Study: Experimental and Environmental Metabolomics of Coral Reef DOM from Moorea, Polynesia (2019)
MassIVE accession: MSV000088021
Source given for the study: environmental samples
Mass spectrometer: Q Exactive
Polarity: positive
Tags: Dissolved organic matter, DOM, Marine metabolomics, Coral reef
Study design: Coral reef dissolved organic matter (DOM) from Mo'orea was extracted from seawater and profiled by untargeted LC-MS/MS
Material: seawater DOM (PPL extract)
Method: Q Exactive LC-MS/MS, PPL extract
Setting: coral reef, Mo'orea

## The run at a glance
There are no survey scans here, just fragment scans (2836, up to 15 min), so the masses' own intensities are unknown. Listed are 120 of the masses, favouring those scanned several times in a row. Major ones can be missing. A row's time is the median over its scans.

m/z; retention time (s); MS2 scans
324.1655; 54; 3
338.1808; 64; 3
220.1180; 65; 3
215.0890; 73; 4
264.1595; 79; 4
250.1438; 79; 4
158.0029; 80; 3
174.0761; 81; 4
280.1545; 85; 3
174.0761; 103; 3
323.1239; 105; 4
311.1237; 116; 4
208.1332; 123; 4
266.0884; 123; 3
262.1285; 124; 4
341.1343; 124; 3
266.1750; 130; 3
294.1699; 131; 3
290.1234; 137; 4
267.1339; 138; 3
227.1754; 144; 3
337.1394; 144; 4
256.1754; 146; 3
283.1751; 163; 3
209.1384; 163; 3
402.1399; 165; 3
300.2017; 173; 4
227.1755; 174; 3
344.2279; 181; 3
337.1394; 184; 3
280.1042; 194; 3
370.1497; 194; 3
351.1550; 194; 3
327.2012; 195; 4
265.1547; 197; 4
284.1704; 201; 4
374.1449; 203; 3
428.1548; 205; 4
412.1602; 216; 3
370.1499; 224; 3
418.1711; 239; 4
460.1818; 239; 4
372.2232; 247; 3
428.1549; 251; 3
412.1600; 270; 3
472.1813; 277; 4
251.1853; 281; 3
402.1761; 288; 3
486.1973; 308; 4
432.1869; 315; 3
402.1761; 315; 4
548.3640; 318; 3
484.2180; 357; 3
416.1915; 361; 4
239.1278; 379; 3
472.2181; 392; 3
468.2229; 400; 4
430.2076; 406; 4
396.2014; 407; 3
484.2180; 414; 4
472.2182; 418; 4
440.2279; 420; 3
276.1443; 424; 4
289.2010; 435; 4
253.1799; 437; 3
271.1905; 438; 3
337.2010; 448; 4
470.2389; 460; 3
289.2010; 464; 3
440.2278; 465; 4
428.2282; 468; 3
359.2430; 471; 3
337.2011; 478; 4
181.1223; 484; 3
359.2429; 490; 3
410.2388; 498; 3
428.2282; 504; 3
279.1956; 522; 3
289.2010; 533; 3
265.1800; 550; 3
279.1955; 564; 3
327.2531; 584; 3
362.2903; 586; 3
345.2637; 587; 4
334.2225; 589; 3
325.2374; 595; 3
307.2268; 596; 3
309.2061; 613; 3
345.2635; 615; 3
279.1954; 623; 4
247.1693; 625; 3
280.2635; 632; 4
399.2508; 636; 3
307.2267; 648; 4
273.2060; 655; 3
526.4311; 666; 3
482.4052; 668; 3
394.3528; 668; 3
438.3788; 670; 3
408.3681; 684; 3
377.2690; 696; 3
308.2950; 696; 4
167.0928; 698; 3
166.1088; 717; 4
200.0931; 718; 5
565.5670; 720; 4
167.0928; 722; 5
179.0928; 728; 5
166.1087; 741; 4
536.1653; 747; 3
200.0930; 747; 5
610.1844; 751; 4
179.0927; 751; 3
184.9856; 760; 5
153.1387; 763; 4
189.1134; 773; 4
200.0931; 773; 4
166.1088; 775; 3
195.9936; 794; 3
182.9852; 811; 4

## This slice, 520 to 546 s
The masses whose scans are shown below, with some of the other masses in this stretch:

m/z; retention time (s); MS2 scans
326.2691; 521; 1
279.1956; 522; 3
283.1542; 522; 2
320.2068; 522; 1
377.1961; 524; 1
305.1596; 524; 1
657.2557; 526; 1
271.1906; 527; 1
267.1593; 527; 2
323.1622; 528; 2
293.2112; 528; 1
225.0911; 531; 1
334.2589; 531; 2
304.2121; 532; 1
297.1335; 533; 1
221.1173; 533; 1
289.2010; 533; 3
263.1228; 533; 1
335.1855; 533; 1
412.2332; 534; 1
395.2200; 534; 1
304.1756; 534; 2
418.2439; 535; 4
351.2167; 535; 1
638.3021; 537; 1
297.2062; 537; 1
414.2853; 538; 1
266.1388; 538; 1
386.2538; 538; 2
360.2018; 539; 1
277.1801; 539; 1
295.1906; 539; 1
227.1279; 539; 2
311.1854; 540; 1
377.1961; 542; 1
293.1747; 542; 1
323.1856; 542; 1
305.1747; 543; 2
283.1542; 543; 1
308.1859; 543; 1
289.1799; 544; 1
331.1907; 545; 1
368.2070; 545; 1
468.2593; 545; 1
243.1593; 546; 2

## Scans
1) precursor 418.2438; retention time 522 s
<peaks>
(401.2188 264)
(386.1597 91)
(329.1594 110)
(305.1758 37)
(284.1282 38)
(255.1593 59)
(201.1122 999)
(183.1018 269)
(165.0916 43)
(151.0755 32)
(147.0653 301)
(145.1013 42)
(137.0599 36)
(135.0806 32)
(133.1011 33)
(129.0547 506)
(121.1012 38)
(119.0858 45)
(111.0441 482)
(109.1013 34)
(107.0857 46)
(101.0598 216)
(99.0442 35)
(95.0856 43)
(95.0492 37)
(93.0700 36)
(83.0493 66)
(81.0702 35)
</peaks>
The ion is C20H36NO8+. Confidence 1.00.
Fragment ions:
- 329.1594: C16H25O7+ (loss of C4H11NO)
- 255.1593: C14H23O4+
- 201.1122: C10H17O4+
- 183.1018: C10H15O3+
- 165.0916: C10H13O2+
- 147.0653: C6H11O4+
- 145.1013: C11H13+
- 129.0547: C6H9O3+
- 119.0858: C9H11+
- 111.0441: C6H7O2+
- 107.0857: C8H11+
- 101.0598: C5H9O2+
- 95.0856: C7H11+
- 83.0493: C5H7O+

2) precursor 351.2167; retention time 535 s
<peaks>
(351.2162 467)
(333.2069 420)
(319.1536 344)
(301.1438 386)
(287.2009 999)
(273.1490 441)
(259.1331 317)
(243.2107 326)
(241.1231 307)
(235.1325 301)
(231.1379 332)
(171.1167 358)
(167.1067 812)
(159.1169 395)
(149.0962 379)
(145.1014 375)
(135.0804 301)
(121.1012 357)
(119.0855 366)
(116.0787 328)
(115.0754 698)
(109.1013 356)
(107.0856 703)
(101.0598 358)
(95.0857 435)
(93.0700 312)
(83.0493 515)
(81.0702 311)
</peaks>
The ion is C20H31O5+. A better scan would help confirm this. Confidence 0.98.
Fragment ions:
- 351.2162: C20H31O5+ (precursor)
- 333.2069: C20H29O4+ (loss of H2O)
- 287.2009: C19H27O2+ (loss of CH2O2 + H2O)
- 273.1490: C17H21O3+
- 243.2107: C18H27+
- 235.1325: C14H19O3+
- 231.1379: C15H19O2+
- 171.1167: C13H15+
- 167.1067: C10H15O2+
- 159.1169: C12H15+
- 149.0962: C10H13O+
- 145.1014: C11H13+
- 135.0804: C9H11O+
- 121.1012: C9H13+
- 119.0855: C9H11+
- 115.0754: C6H11O2+
- 109.1013: C8H13+
- 107.0856: C8H11+
- 101.0598: C5H9O2+
- 95.0857: C7H11+
- 93.0700: C7H9+
- 83.0493: C5H7O+
- 81.0702: C6H9+

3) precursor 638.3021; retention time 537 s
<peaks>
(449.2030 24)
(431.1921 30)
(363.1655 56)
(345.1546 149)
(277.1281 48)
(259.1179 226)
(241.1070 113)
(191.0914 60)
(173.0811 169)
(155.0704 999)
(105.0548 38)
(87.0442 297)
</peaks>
Likely CC(O)CC(=O)OC(C)CC(=O)OC(C)CC(=O)OC(C)CC(=O)OC(C)CC(=O)OC(C)CC(=O)OC(C)CC(=O)O (C28H44O15, [M+NH4]+). Confidence 0.75. Class: Carboxylic acids and derivatives.
Chance of each structure for C28H44O15 [M+NH4]+:
- CC(O)CC(=O)OC(C)CC(=O)OC(C)CC(=O)OC(C)CC(=O)OC(C)CC(=O)OC(C)CC(=O)OC(C)CC(=O)O, p=0.75
- other, p=0.25
Fragment ions:
- 363.1655: C16H27O9+
- 345.1546: C16H25O8+
- 277.1281: C12H21O7+
- 259.1179: C12H19O6+
- 241.1070: C12H17O5+
- 191.0914: C8H15O5+
- 173.0811: C8H13O4+
- 155.0704: C8H11O3+
- 87.0442: C4H7O2+

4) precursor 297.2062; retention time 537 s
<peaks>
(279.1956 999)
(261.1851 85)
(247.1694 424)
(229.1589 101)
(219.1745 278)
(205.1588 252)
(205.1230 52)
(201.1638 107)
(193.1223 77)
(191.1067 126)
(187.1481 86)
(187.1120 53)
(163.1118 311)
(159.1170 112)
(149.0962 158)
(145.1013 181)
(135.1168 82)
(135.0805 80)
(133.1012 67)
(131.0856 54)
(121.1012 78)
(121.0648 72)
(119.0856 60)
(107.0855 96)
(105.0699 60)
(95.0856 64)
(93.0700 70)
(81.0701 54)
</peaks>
The ion is C17H29O4+. Confidence 1.00.
Fragment ions:
- 279.1956: C17H27O3+ (loss of H2O)
- 261.1851: C17H25O2+ (loss of 2 H2O)
- 247.1694: C16H23O2+
- 229.1589: C16H21O+
- 219.1745: C15H23O+ (loss of C2H6O3)
- 205.1588: C14H21O+ (loss of C3H8O3)
- 201.1638: C15H21+
- 193.1223: C12H17O2+
- 187.1481: C14H19+
- 163.1118: C11H15O+
- 159.1170: C12H15+
- 149.0962: C10H13O+
- 145.1013: C11H13+
- 135.1168: C10H15+
- 135.0805: C9H11O+
- 133.1012: C10H13+
- 131.0856: C10H11+
- 121.1012: C9H13+
- 121.0648: C8H9O+
- 119.0856: C9H11+
- 107.0855: C8H11+
- 105.0699: C8H9+
- 95.0856: C7H11+
- 93.0700: C7H9+
- 81.0701: C6H9+

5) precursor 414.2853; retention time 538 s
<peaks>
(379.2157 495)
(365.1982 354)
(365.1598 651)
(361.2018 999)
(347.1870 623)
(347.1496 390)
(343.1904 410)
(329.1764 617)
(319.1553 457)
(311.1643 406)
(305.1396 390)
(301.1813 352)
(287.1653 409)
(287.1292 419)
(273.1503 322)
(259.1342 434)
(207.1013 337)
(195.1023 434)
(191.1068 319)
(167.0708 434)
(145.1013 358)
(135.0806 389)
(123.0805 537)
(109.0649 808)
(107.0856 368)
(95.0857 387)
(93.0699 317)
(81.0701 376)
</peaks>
C22H40NO6+; most likely C22H36O6 as [M+NH4]+. No structure assigned.

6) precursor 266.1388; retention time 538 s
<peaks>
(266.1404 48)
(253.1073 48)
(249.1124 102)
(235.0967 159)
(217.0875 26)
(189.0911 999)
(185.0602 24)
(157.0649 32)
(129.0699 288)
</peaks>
The ion is C14H20NO4+. Confidence 1.00.
Fragment ions:
- 266.1404: C14H20NO4+ (precursor)
- 249.1124: C14H17O4+ (loss of NH3)
- 235.0967: C13H15O4+ (loss of CH5N)
- 189.0911: C12H13O2+ (loss of C2H7NO2)
- 129.0699: C10H9+

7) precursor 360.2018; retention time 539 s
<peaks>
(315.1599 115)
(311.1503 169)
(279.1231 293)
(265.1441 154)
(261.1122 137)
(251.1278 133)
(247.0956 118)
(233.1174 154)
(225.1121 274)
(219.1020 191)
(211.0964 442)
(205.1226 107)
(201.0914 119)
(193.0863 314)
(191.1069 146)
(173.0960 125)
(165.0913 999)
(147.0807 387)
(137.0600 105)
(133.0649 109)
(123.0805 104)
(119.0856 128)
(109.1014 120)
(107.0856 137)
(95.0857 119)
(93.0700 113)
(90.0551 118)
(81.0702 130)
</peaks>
Best ion formula, uncertain: C17H30NO7+. Confidence 0.56.
Fragment ions:
- 279.1231: C15H19O5+
- 265.1441: C15H21O4+
- 261.1122: C15H17O4+
- 251.1278: C14H19O4+
- 233.1174: C14H17O3+
- 225.1121: C12H17O4+
- 211.0964: C11H15O4+
- 193.0863: C11H13O3+
- 191.1069: C12H15O2+
- 173.0960: C12H13O+
- 165.0913: C10H13O2+
- 147.0807: C10H11O+
- 137.0600: C8H9O2+
- 133.0649: C9H9O+
- 123.0805: C8H11O+
- 119.0856: C9H11+
- 109.1014: C8H13+
- 107.0856: C8H11+
- 95.0857: C7H11+
- 93.0700: C7H9+
- 90.0551: C3H8NO2+
- 81.0702: C6H9+

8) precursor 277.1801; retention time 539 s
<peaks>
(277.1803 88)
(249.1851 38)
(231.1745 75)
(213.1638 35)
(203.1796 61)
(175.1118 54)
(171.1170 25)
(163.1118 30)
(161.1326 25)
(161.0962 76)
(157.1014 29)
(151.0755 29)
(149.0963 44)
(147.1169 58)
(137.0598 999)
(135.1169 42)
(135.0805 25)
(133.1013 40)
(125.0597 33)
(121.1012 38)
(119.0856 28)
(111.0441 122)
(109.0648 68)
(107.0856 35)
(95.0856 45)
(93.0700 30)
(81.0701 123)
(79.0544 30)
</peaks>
The ion is C17H25O3+. Confidence 1.00.
Fragment ions:
- 277.1803: C17H25O3+ (precursor)
- 231.1745: C16H23O+ (loss of CH2O2)
- 203.1796: C15H23+ (loss of C2H2O3)
- 175.1118: C12H15O+
- 161.0962: C11H13O+
- 149.0963: C10H13O+
- 147.1169: C11H15+
- 137.0598: C8H9O2+
- 135.1169: C10H15+
- 111.0441: C6H7O2+
- 109.0648: C7H9O+
- 95.0856: C7H11+
- 81.0701: C6H9+

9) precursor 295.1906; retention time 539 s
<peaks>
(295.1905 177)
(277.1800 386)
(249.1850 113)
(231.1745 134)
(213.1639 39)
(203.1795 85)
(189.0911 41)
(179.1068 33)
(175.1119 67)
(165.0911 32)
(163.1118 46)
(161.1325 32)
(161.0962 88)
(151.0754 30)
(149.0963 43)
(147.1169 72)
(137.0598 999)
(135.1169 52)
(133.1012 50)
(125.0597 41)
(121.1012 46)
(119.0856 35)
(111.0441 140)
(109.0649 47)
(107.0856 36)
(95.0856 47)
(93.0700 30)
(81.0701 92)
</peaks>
C17H27O4+; most likely C17H26O4 as [M+H]+. No structure assigned. Confidence 0.85.
Fragment ions:
- 295.1905: C17H27O4+ (precursor)
- 277.1800: C17H25O3+ (loss of H2O)
- 249.1850: C16H25O2+ (loss of CH2O2)
- 231.1745: C16H23O+ (loss of CH2O2 + H2O)
- 203.1795: C15H23+ (loss of C2H4O4)
- 175.1119: C12H15O+
- 163.1118: C11H15O+
- 161.0962: C11H13O+
- 149.0963: C10H13O+
- 147.1169: C11H15+
- 137.0598: C8H9O2+
- 135.1169: C10H15+
- 133.1012: C10H13+
- 125.0597: C7H9O2+
- 121.1012: C9H13+
- 111.0441: C6H7O2+
- 109.0649: C7H9O+
- 95.0856: C7H11+
- 81.0701: C6H9+

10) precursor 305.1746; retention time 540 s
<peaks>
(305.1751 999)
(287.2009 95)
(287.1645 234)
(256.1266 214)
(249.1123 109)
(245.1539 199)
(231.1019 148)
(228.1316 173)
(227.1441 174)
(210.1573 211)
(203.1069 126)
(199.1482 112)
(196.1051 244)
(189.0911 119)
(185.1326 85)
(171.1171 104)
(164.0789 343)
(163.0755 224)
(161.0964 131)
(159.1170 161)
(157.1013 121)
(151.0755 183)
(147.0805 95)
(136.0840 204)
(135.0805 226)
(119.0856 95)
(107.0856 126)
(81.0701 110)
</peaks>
The ion is C18H25O4+. Confidence 0.95.
Fragment ions:
- 305.1751: C18H25O4+ (precursor)
- 287.1645: C18H23O3+ (loss of H2O)
- 249.1123: C14H17O4+ (loss of C4H8)
- 245.1539: C16H21O2+ (loss of C2H4O2)
- 231.1019: C14H15O3+ (loss of C4H10O)
- 227.1441: C16H19O+ (loss of C2H6O3)
- 203.1069: C13H15O2+
- 199.1482: C15H19+
- 189.0911: C12H13O2+
- 185.1326: C14H17+
- 171.1171: C13H15+
- 163.0755: C10H11O2+
- 161.0964: C11H13O+
- 159.1170: C12H15+
- 157.1013: C12H13+
- 151.0755: C9H11O2+
- 147.0805: C10H11O+
- 135.0805: C9H11O+
- 119.0856: C9H11+
- 107.0856: C8H11+
- 81.0701: C6H9+

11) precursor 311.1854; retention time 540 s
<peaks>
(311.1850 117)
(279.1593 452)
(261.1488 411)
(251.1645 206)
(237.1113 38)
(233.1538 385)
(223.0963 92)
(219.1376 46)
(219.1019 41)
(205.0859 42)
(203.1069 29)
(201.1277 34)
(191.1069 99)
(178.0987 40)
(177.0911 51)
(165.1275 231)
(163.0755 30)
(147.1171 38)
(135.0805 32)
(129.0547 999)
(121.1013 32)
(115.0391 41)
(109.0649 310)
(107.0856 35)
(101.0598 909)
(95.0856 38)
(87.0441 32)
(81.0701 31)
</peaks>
The ion is C17H27O5+. Confidence 0.91.
Fragment ions:
- 311.1850: C17H27O5+ (precursor)
- 279.1593: C16H23O4+ (loss of CH4O)
- 261.1488: C16H21O3+
- 251.1645: C15H23O3+ (loss of C2H4O2)
- 233.1538: C15H21O2+ (loss of C2H6O3)
- 223.0963: C12H15O4+ (loss of C5H12O)
- 219.1376: C14H19O2+ (loss of C3H8O3)
- 191.1069: C12H15O2+
- 177.0911: C11H13O2+
- 165.1275: C11H17O+
- 129.0547: C6H9O3+
- 115.0391: C5H7O3+
- 109.0649: C7H9O+
- 101.0598: C5H9O2+

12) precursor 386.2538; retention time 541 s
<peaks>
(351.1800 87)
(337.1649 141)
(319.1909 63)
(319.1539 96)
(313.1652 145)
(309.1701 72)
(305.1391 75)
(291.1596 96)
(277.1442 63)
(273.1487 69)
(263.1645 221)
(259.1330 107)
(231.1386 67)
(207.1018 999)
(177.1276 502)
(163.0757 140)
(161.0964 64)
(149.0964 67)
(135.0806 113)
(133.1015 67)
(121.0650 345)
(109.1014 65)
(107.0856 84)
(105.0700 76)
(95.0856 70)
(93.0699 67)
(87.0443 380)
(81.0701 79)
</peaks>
Likely Cc1cc(CCC(=O)OCCOCCOCCO)cc(C(C)(C)C)c1O (C20H32O6, [M+NH4]+). Confidence 0.73.
Chance of each structure for C20H32O6 [M+NH4]+:
- Cc1cc(CCC(=O)OCCOCCOCCO)cc(C(C)(C)C)c1O, p=0.73
- other, p=0.27
Fragment ions:
- 319.1909: C19H27O4+
- 313.1652: C16H25O6+ (loss of C4H11N)
- 309.1701: C17H25O5+
- 291.1596: C17H23O4+
- 273.1487: C17H21O3+
- 207.1018: C12H15O3+
- 177.1276: C12H17O+
- 163.0757: C10H11O2+
- 161.0964: C11H13O+
- 149.0964: C10H13O+
- 135.0806: C9H11O+
- 133.1015: C10H13+
- 121.0650: C8H9O+
- 109.1014: C8H13+
- 107.0856: C8H11+
- 105.0700: C8H9+
- 95.0856: C7H11+
- 93.0699: C7H9+
- 87.0443: C4H7O2+
- 81.0701: C6H9+

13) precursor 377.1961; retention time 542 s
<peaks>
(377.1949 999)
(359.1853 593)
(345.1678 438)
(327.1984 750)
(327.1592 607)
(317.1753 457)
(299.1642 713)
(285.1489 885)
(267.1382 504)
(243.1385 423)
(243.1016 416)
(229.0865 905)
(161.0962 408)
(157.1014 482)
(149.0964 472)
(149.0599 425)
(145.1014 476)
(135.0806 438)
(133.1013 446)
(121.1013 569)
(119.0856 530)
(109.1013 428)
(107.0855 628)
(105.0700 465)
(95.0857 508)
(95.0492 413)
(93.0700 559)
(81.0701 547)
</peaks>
The ion is C21H29O6+. Confidence 1.00.
Fragment ions:
- 377.1949: C21H29O6+ (precursor)
- 359.1853: C21H27O5+ (loss of H2O)
- 327.1592: C20H23O4+
- 317.1753: C19H25O4+ (loss of C2H4O2)
- 299.1642: C19H23O3+ (loss of C2H6O3)
- 285.1489: C18H21O3+ (loss of C3H8O3)
- 267.1382: C18H19O2+
- 243.1385: C16H19O2+
- 243.1016: C15H15O3+
- 229.0865: C14H13O3+
- 161.0962: C11H13O+
- 157.1014: C12H13+
- 149.0964: C10H13O+
- 149.0599: C9H9O2+
- 145.1014: C11H13+
- 135.0806: C9H11O+
- 133.1013: C10H13+
- 121.1013: C9H13+
- 119.0856: C9H11+
- 109.1013: C8H13+
- 107.0855: C8H11+
- 105.0700: C8H9+
- 95.0857: C7H11+
- 95.0492: C6H7O+
- 93.0700: C7H9+
- 81.0701: C6H9+

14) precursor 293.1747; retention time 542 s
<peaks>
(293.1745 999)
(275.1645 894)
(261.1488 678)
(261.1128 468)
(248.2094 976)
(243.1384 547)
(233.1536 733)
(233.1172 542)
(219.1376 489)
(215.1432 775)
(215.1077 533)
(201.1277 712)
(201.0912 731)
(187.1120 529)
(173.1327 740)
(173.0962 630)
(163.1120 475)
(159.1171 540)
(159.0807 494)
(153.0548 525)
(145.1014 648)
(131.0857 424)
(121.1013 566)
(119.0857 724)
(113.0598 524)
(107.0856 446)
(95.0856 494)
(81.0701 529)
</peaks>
The ion is C17H25O4+. Confidence 0.98.
Fragment ions:
- 293.1745: C17H25O4+ (precursor)
- 275.1645: C17H23O3+ (loss of H2O)
- 261.1488: C16H21O3+ (loss of CH4O)
- 243.1384: C16H19O2+
- 233.1536: C15H21O2+ (loss of C2H4O2)
- 233.1172: C14H17O3+ (loss of C3H8O)
- 219.1376: C14H19O2+ (loss of C3H6O2)
- 215.1432: C15H19O+ (loss of C2H6O3)
- 215.1077: C14H15O2+
- 201.1277: C14H17O+ (loss of C3H8O3)
- 187.1120: C13H15O+
- 173.1327: C13H17+
- 173.0962: C12H13O+
- 163.1120: C11H15O+
- 159.1171: C12H15+
- 159.0807: C11H11O+
- 153.0548: C8H9O3+
- 145.1014: C11H13+
- 131.0857: C10H11+
- 121.1013: C9H13+
- 119.0857: C9H11+
- 113.0598: C6H9O2+
- 107.0856: C8H11+
- 95.0856: C7H11+
- 81.0701: C6H9+

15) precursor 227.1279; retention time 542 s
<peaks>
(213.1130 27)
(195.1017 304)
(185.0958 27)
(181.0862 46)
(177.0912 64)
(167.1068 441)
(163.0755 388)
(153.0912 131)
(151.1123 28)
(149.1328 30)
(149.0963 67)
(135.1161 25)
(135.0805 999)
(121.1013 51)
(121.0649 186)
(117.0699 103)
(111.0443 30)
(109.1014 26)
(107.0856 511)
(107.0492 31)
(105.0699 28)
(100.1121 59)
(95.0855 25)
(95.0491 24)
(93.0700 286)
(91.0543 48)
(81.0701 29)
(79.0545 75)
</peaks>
The ion is C12H19O4+. Confidence 1.00.
Fragment ions:
- 195.1017: C11H15O3+ (loss of CH4O)
- 181.0862: C10H13O3+ (loss of C2H6O)
- 177.0912: C11H13O2+
- 167.1068: C10H15O2+ (loss of C2H4O2)
- 163.0755: C10H11O2+
- 153.0912: C9H13O2+ (loss of C3H6O2)
- 149.0963: C10H13O+ (loss of C2H6O3)
- 135.0805: C9H11O+ (loss of C3H8O3)
- 121.1013: C9H13+
- 121.0649: C8H9O+
- 117.0699: C9H9+
- 107.0856: C8H11+
- 93.0700: C7H9+
- 91.0543: C7H7+
- 79.0545: C6H7+

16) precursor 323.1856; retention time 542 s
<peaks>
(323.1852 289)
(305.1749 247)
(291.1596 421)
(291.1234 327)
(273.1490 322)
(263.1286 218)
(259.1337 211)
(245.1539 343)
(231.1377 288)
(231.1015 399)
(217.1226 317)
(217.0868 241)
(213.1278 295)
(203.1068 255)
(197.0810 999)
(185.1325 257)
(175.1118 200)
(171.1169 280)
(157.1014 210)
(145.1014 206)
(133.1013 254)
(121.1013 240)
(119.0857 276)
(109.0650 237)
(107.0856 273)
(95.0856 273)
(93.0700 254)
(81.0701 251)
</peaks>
Best ion formula, uncertain: C18H27O5+. Confidence 0.80.
Fragment ions:
- 323.1852: C18H27O5+ (precursor)
- 305.1749: C18H25O4+ (loss of H2O)
- 291.1596: C17H23O4+ (loss of CH4O)
- 273.1490: C17H21O3+
- 263.1286: C15H19O4+ (loss of C3H8O)
- 259.1337: C16H19O3+
- 245.1539: C16H21O2+ (loss of C2H6O3)
- 231.1377: C15H19O2+ (loss of C3H8O3)
- 217.1226: C14H17O2+
- 213.1278: C15H17O+
- 203.1068: C13H15O2+
- 197.0810: C10H13O4+
- 185.1325: C14H17+
- 175.1118: C12H15O+
- 171.1169: C13H15+
- 157.1014: C12H13+
- 145.1014: C11H13+
- 133.1013: C10H13+
- 121.1013: C9H13+
- 119.0857: C9H11+
- 109.0650: C7H9O+
- 107.0856: C8H11+
- 95.0856: C7H11+
- 93.0700: C7H9+
- 81.0701: C6H9+

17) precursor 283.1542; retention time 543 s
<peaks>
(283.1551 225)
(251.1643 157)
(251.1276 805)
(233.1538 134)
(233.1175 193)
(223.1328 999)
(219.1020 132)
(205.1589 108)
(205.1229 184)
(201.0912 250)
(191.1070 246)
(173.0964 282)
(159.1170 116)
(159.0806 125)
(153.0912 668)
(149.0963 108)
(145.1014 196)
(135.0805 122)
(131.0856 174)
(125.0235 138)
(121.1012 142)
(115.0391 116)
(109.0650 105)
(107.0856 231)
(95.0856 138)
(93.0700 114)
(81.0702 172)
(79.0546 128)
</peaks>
C15H23O5+; most likely C15H22O5 as [M+H]+. No structure assigned. Confidence 0.90.
Fragment ions:
- 283.1551: C15H23O5+ (precursor)
- 251.1276: C14H19O4+ (loss of CH4O)
- 233.1175: C14H17O3+
- 223.1328: C13H19O3+ (loss of C2H4O2)
- 219.1020: C13H15O3+
- 205.1589: C14H21O+ (loss of CH2O4)
- 205.1229: C13H17O2+ (loss of C2H6O3)
- 201.0912: C13H13O2+
- 191.1070: C12H15O2+ (loss of C3H8O3)
- 173.0964: C12H13O+
- 159.1170: C12H15+
- 153.0912: C9H13O2+
- 149.0963: C10H13O+
- 145.1014: C11H13+
- 135.0805: C9H11O+
- 131.0856: C10H11+
- 125.0235: C6H5O3+
- 121.1012: C9H13+
- 115.0391: C5H7O3+
- 109.0650: C7H9O+
- 107.0856: C8H11+
- 95.0856: C7H11+
- 93.0700: C7H9+
- 81.0702: C6H9+
- 79.0546: C6H7+

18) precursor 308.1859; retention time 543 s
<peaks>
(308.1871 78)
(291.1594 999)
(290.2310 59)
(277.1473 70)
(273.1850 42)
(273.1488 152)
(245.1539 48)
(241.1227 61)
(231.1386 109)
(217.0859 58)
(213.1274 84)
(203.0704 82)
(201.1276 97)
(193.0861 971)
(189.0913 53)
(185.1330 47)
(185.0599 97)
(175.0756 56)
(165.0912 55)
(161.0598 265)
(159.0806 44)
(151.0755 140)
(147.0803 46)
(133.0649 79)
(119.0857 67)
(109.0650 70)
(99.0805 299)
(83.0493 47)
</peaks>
C17H26NO4+; most likely C17H22O4 as [M+NH4]+. No structure assigned. Confidence 0.99.
Fragment ions:
- 308.1871: C17H26NO4+ (precursor)
- 291.1594: C17H23O4+ (loss of NH3)
- 273.1488: C17H21O3+ (loss of H2O + NH3)
- 245.1539: C16H21O2+ (loss of CH5NO2)
- 241.1227: C16H17O2+
- 231.1386: C15H19O2+ (loss of C2H7NO2)
- 213.1274: C15H17O+
- 201.1276: C14H17O+
- 193.0861: C11H13O3+
- 189.0913: C12H13O2+
- 185.1330: C14H17+
- 175.0756: C11H11O2+
- 165.0912: C10H13O2+
- 161.0598: C10H9O2+
- 159.0806: C11H11O+
- 151.0755: C9H11O2+
- 147.0803: C10H11O+
- 133.0649: C9H9O+
- 119.0857: C9H11+
- 109.0650: C7H9O+
- 99.0805: C6H11O+
- 83.0493: C5H7O+

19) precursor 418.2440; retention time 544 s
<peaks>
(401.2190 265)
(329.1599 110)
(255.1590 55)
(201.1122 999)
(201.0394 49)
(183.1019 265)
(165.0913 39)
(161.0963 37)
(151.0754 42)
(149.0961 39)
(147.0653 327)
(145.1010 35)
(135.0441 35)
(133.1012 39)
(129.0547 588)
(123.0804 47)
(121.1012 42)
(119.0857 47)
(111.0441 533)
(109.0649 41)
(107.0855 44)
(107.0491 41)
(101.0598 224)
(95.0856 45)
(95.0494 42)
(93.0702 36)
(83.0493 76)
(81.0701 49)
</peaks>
The ion is C20H36NO8+. Confidence 1.00.
Fragment ions:
- 329.1599: C16H25O7+ (loss of C4H11NO)
- 255.1590: C14H23O4+
- 201.1122: C10H17O4+
- 201.0394: C8H9O6+
- 183.1019: C10H15O3+
- 151.0754: C9H11O2+
- 147.0653: C6H11O4+
- 129.0547: C6H9O3+
- 123.0804: C8H11O+
- 121.1012: C9H13+
- 119.0857: C9H11+
- 111.0441: C6H7O2+
- 109.0649: C7H9O+
- 107.0855: C8H11+
- 107.0491: C7H7O+
- 101.0598: C5H9O2+
- 95.0856: C7H11+
- 95.0494: C6H7O+
- 83.0493: C5H7O+
- 81.0701: C6H9+

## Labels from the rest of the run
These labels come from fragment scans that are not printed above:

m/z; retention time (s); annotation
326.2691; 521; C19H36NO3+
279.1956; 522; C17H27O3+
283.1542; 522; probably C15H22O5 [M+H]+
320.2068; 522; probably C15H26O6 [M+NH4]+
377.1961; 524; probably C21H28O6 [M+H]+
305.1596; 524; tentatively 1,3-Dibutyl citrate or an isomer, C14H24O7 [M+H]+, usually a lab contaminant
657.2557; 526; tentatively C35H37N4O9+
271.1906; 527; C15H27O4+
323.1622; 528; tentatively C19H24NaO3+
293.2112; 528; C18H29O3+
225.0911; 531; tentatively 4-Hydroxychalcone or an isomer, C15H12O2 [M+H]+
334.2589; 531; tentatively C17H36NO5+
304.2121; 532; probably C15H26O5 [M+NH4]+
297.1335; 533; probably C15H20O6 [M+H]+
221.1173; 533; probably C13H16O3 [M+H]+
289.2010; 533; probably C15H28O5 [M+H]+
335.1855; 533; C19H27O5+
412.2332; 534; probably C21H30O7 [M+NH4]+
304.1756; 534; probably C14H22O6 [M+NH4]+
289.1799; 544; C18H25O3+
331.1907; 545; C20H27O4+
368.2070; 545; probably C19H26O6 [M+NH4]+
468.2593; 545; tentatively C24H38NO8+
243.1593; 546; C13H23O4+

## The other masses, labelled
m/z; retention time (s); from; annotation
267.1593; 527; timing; probably [M+H-2H2O]+ of the molecule that gives 320.2068 (C15H26O6)
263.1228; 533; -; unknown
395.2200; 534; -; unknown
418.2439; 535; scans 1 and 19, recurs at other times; C20H36NO8+ (perhaps background, or a peak's tail)
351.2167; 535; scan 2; probably C20H31O5+
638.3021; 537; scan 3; likely CC(O)CC(=O)OC(C)CC(=O)OC(C)CC(=O)OC(C)CC(=O)OC(C)CC(=O)OC(C)CC(=O)OC(C)CC(=O)O, C28H44O15 [M+NH4]+, usually a lab contaminant
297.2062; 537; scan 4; C17H29O4+
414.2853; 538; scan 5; probably C22H36O6 [M+NH4]+
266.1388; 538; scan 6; C14H20NO4+
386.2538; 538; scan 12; likely Cc1cc(CCC(=O)OCCOCCOCCO)cc(C(C)(C)C)c1O, C20H32O6 [M+NH4]+, usually a lab contaminant
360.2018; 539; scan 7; tentatively C17H30NO7+
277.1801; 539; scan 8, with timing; probably [M+H-H2O]+ of the molecule that gives 295.1906 (C17H26O4)
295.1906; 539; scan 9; probably C17H26O4 [M+H]+
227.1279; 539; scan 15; C12H19O4+
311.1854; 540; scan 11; C17H27O5+
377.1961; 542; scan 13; C21H29O6+
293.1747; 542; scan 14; C17H25O4+
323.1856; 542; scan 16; tentatively C18H27O5+
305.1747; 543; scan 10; C18H25O4+
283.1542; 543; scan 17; probably C15H22O5 [M+H]+
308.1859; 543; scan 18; probably C17H22O4 [M+NH4]+

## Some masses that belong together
- At 522 s, 2 masses probably come from one molecule, C15H26O6: 320.2068 [M+NH4]+ and 267.1593 [M+H-2H2O]+.
- At 539 s, 2 masses probably come from one molecule, C17H26O4: 295.1906 [M+H]+ and 277.1801 [M+H-H2O]+.